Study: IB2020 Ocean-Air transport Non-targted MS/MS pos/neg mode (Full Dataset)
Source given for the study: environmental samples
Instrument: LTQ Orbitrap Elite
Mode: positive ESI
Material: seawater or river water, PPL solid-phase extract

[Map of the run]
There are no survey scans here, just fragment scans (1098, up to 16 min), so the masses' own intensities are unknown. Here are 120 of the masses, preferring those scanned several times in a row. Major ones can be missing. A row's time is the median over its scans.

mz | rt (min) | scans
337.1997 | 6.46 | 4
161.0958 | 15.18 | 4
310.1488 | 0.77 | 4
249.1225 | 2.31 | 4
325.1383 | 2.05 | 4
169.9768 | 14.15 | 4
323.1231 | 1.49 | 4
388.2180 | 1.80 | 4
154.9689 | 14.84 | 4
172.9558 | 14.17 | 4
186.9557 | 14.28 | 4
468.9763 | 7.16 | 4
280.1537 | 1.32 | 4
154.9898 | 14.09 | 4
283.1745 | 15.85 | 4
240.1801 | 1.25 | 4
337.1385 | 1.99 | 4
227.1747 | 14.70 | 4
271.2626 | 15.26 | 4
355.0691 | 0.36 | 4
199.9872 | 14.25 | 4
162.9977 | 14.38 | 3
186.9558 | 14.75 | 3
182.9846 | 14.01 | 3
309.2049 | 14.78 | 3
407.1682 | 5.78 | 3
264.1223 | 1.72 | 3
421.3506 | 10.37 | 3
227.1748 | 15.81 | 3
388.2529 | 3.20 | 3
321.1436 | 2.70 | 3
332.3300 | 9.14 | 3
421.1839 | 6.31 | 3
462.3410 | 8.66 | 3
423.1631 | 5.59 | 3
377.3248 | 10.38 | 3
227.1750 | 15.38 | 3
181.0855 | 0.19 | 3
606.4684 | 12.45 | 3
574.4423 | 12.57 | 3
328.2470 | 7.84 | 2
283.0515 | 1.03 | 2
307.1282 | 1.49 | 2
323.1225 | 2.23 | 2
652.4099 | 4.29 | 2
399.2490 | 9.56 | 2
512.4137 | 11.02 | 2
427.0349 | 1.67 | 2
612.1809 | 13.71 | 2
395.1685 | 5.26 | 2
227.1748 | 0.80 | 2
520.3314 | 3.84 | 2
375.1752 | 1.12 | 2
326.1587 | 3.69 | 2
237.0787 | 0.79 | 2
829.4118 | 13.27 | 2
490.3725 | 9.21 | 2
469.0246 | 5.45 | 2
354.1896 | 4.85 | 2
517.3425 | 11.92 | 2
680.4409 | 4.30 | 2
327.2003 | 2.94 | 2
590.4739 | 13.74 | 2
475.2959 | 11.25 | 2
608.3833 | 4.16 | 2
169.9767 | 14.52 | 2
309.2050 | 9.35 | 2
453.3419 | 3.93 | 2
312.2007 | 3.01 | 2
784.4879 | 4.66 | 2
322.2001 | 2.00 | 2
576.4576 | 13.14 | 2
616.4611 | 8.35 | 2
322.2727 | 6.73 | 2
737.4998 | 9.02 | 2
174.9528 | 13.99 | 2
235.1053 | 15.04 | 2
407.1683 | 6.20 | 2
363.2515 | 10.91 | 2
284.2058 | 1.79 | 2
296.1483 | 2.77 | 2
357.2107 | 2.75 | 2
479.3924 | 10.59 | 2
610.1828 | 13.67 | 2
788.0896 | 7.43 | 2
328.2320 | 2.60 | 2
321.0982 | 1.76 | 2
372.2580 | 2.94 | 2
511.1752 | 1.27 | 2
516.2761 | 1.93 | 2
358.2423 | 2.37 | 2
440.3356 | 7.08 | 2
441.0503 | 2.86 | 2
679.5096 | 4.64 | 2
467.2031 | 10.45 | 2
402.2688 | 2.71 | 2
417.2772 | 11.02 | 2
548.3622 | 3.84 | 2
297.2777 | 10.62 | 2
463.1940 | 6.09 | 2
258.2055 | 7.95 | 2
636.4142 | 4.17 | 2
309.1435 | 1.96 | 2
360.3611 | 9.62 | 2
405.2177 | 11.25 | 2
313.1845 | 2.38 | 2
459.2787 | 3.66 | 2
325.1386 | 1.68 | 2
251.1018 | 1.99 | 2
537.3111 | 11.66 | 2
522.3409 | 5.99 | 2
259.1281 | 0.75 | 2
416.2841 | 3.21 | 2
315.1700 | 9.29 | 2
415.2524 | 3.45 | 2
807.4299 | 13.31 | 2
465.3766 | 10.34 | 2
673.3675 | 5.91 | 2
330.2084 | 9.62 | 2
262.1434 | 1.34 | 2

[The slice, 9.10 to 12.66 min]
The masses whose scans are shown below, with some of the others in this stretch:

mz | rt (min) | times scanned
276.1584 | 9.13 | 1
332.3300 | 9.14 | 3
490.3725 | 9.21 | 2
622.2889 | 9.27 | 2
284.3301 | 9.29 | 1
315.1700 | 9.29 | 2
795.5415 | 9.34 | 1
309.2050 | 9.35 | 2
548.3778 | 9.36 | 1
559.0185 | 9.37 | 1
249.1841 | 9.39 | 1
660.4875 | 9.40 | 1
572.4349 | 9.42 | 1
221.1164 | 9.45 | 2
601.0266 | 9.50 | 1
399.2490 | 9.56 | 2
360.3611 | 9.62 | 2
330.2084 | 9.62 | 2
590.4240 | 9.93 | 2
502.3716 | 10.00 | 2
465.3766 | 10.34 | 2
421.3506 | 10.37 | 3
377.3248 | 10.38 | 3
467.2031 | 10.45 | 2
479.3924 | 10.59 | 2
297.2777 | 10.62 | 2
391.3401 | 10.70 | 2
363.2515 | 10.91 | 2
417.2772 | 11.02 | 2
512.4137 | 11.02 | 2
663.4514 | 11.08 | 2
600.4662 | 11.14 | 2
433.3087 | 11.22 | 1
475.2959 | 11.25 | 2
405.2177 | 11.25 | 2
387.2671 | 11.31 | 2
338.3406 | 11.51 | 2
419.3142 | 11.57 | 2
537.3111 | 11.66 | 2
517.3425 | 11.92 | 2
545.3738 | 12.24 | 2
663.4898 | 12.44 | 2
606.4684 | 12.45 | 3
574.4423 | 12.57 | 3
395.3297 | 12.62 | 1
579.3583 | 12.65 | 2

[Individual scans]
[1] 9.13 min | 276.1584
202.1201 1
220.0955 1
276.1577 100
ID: Composition C16H22NO3+; not identified further. Another ion of the same compound would help confirm this.

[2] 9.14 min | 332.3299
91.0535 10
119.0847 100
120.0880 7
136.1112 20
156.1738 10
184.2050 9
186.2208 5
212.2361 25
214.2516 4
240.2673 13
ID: Ranked ion formulas (unconfirmed): C23H42N+, score 0.87. Assuming C23H42N+: assigned product ions: 240.2673 C16H34N+, 214.2516 C14H32N+, 212.2361 C14H30N+, 186.2208 C12H28N+, 184.2050 C12H26N+, 156.1738 C10H22N+, 136.1112 C9H14N+, 119.0847 C9H11+, 91.0535 C7H7+. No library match.

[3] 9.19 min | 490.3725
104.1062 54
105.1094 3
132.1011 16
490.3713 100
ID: [M+H]+ of C26H51NO7; probably LDGCC 16:0, CCCCCCCCCCCCCCCC(=O)OCC(O)COC(OCC[N+](C)(C)C)C(=O)[O-] or a near isomer.
Peaks: m/z 104.1062 C5H14NO+; m/z 132.1011 C6H14NO2+; m/z 490.3713 precursor

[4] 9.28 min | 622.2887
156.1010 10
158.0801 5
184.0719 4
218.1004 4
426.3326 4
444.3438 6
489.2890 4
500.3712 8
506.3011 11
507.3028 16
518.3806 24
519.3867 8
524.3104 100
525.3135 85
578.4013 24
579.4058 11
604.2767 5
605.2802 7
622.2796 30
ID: Precursor loses H3PO4 to 524.3104. Small ions: 156.1010 C8H14NO2+. Ranked ion formulas (unconfirmed): C33H46NNaO7P+, score 0.11. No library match.

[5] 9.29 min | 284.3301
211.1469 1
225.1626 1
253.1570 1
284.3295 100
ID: Tentative composition C19H42N+.

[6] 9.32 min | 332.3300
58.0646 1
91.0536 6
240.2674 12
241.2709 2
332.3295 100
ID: [M]+ of C23H42N: Benzyl-dimethyl-tetradecylammonium, CCCCCCCCCCCCCC[N+](C)(C)Cc1ccccc1, or an isomer much like it. Likely class: Benzene and substituted derivatives.
Peaks: m/z 58.0646 C3H8N+; m/z 91.0536 C7H7+; m/z 240.2674 C16H34N+ (loss of C7H8); m/z 332.3295 precursor

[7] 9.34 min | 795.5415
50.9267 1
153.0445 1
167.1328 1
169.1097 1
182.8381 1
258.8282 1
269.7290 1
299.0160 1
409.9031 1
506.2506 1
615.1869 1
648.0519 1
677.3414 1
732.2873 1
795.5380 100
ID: Tentative composition C39H80NaO14+. Another ion of the same compound would help confirm this.

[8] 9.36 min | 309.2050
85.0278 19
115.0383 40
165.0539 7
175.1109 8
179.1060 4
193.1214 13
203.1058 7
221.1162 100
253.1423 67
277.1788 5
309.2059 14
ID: Composition C18H29O4+; not identified further.
Peaks: m/z 85.0278 C4H5O2+; m/z 115.0383 C5H7O3+; m/z 165.0539 C9H9O3+; m/z 175.1109 C12H15O+; m/z 179.1060 C11H15O2+; m/z 193.1214 C12H17O2+; m/z 221.1162 C13H17O3+ (loss of C5H12O); m/z 253.1423 C14H21O4+ (loss of C4H8); m/z 277.1788 C17H25O3+ (loss of CH4O); m/z 309.2059 precursor

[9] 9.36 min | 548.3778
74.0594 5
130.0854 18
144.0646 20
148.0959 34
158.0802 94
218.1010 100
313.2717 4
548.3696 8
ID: Ranked ion formulas (unconfirmed): C28H54NO9+, score 0.81. Assuming C28H54NO9+: assigned product ions: 313.2717 C19H37O3+, 218.1010 C9H16NO5+, 158.0802 C7H12NO3+. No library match.

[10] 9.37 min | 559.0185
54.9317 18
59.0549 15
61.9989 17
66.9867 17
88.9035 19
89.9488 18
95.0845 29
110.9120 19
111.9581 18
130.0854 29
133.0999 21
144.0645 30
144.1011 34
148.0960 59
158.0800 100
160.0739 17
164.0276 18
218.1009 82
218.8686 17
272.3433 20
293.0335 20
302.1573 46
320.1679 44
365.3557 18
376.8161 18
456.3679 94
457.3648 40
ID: Small ions: 158.0800 C7H12NO3+, 148.0960 C6H14NO3+, 144.1011 C7H14NO2+, 144.0645 C6H10NO3+, 133.0999 C10H13+, 130.0854 C6H12NO2+, 95.0845 C7H11+. No formula scored well. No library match.

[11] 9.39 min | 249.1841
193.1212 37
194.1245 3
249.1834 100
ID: Likely 3',5'-Bis(tert-butyl)-4'-hydroxyacetophenone, CC(=O)c1cc(C(C)(C)C)c(O)c(C(C)(C)C)c1 (C16H24O2, [M+H]+).
Possible structures for C16H24O2 [M+H]+ (probability): 75% 3',5'-Bis(tert-butyl)-4'-hydroxyacetophenone, CC(=O)c1cc(C(C)(C)C)c(O)c(C(C)(C)C)c1; 3% 1-(3,5-ditert-butyl-2-hydroxyphenyl)ethanone, CC(=O)c1cc(C(C)(C)C)cc(C(C)(C)C)c1O; 3% 7-tert-butyl-2,2,8-trimethyl-3,4-dihydrochromen-6-ol, Cc1c2c(cc(O)c1C(C)(C)C)CCC(C)(C)O2; 19% something else
Peaks: m/z 193.1212 C12H17O2+ (loss of C4H8); m/z 249.1834 precursor

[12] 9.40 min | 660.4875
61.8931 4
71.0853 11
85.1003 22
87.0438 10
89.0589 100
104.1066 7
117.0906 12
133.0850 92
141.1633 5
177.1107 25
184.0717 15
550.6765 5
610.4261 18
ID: [M+NH4]+ of C32H66O12; a weak lead is CCCCCCCCCCOCCOCCOCCOCCOCCOCCOCCOCCOCCOCCOCCO or something close to it. Likely class: Organooxygen compounds.
Peaks: m/z 71.0853 C5H11+; m/z 85.1003 C6H13+; m/z 87.0438 C4H7O2+; m/z 89.0589 C4H9O2+; m/z 117.0906 C6H13O2+; m/z 133.0850 C6H13O3+; m/z 141.1633 C10H21+; m/z 177.1107 C8H17O4+

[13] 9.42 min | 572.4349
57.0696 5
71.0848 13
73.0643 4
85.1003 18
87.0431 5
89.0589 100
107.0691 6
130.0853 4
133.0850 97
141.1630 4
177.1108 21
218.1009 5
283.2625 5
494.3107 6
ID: [M+NH4]+ of C28H58O10; a weak lead is CCCCCCCCCCOCCOCCOCCOCCOCCOCCOCCOCCOCCO or something close to it. Likely class: Organooxygen compounds.
Peaks: m/z 57.0696 C4H9+; m/z 71.0848 C5H11+; m/z 73.0643 C4H9O+; m/z 85.1003 C6H13+; m/z 87.0431 C4H7O2+; m/z 89.0589 C4H9O2+; m/z 107.0691 C4H11O3+; m/z 133.0850 C6H13O3+; m/z 141.1630 C10H21+; m/z 177.1108 C8H17O4+; m/z 218.1009 C9H16NO5+

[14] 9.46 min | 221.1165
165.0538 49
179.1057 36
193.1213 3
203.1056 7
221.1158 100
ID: Composition C13H17O3+; not identified further.
Peaks: m/z 165.0538 C9H9O3+ (loss of C4H8); m/z 179.1057 C11H15O2+ (loss of C2H2O); m/z 193.1213 C12H17O2+ (loss of CO); m/z 203.1056 C13H15O2+ (loss of H2O); m/z 221.1158 precursor

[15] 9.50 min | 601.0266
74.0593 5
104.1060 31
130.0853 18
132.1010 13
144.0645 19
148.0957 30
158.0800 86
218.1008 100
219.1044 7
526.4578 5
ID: Small ions: 158.0800 C7H12NO3+, 148.0957 C6H14NO3+, 144.0645 C6H10NO3+, 132.1010 C6H14NO2+, 130.0853 C6H12NO2+, 104.1060 C5H14NO+. No formula scored well. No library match.

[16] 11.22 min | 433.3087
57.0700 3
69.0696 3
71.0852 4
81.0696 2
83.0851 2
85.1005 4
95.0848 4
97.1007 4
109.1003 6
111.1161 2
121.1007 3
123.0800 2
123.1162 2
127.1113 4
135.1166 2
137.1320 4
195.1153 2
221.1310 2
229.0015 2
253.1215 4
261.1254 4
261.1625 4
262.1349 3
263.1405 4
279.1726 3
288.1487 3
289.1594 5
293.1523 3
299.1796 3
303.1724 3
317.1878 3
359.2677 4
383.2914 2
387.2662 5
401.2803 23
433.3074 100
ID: Tentative composition C30H41O2+.
Peaks: m/z 57.0700 C4H9+; m/z 69.0696 C5H9+; m/z 71.0852 C5H11+; m/z 81.0696 C6H9+; m/z 83.0851 C6H11+; m/z 85.1005 C6H13+; m/z 95.0848 C7H11+; m/z 97.1007 C7H13+; m/z 109.1003 C8H13+; m/z 111.1161 C8H15+; m/z 121.1007 C9H13+; m/z 123.0800 C8H11O+; m/z 123.1162 C9H15+; m/z 127.1113 C8H15O+; m/z 135.1166 C10H15+; m/z 137.1320 C10H17+; m/z 195.1153 C15H15+; m/z 221.1310 C17H17+; m/z 261.1254 C19H17O+; m/z 261.1625 C20H21+; m/z 263.1405 C19H19O+; m/z 279.1726 C20H23O+; m/z 288.1487 C21H20O+•; m/z 293.1523 C20H21O2+; m/z 303.1724 C22H23O+; m/z 317.1878 C23H25O+; m/z 383.2914 C26H39O2+ (loss of C4H2); m/z 387.2662 C28H35O+ (loss of C2H6O); m/z 401.2803 C29H37O+ (loss of CH4O); m/z 433.3074 precursor

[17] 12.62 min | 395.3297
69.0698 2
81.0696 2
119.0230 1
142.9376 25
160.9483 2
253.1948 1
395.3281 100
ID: Small ions: 81.0696 C6H9+, 69.0698 C5H9+. No formula scored well. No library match.

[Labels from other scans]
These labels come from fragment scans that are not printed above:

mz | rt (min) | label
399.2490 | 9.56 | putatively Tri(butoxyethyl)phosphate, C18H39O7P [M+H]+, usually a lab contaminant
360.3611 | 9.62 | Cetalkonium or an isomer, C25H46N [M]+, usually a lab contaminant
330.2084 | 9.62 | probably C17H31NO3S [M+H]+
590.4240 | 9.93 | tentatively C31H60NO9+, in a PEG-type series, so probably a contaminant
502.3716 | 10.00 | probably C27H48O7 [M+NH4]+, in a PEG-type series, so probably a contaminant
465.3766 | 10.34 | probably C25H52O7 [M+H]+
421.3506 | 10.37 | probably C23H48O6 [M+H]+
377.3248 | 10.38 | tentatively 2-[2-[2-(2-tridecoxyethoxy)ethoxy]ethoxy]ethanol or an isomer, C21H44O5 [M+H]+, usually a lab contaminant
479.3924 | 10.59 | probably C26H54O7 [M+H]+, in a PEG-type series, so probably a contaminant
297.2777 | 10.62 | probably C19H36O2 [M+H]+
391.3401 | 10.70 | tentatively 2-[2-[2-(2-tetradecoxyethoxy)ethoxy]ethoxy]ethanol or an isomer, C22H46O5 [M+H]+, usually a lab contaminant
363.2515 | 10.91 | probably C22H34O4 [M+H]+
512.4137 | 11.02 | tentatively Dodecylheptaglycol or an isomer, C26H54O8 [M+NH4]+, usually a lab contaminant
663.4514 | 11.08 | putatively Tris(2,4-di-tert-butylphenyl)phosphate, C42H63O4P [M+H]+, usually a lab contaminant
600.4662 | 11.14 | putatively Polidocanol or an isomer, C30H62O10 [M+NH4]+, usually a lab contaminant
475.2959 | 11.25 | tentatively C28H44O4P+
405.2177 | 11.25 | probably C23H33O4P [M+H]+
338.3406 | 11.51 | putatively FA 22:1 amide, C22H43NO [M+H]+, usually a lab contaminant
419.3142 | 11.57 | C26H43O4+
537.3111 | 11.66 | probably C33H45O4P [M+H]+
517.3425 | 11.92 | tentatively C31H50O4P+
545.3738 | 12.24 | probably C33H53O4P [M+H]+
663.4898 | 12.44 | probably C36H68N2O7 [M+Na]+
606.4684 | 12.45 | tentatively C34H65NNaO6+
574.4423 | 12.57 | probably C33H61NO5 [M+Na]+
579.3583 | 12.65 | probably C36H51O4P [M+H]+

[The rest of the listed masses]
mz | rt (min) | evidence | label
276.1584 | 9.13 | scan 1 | probably C16H22NO3+
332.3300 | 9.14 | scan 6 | Benzyl-dimethyl-tetradecylammonium or an isomer, C23H42N [M]+, usually a lab contaminant
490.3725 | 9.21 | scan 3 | likely LDGCC 16:0 or an isomer, C26H51NO7 [M+H]+
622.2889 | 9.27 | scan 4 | no label
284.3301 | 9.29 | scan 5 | tentatively C19H42N+
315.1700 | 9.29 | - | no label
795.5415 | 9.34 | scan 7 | tentatively C39H80NaO14+
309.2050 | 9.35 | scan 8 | C18H29O4+
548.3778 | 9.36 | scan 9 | no label
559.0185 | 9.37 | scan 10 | no label
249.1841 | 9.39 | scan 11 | likely 3',5'-Bis(tert-butyl)-4'-hydroxyacetophenone, C16H24O2 [M+H]+, usually a lab contaminant
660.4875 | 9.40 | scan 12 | tentatively CCCCCCCCCCOCCOCCOCCOCCOCCOCCOCCOCCOCCOCCOCCO or an isomer, C32H66O12 [M+NH4]+, usually a lab contaminant
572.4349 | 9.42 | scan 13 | tentatively CCCCCCCCCCOCCOCCOCCOCCOCCOCCOCCOCCOCCO or an isomer, C28H58O10 [M+NH4]+, usually a lab contaminant
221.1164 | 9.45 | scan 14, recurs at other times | C13H17O3+ (perhaps background, or a peak's tail)
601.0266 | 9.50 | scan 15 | no label
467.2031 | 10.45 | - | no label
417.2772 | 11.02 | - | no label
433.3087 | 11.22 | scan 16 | tentatively C30H41O2+
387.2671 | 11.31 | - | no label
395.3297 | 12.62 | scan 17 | no label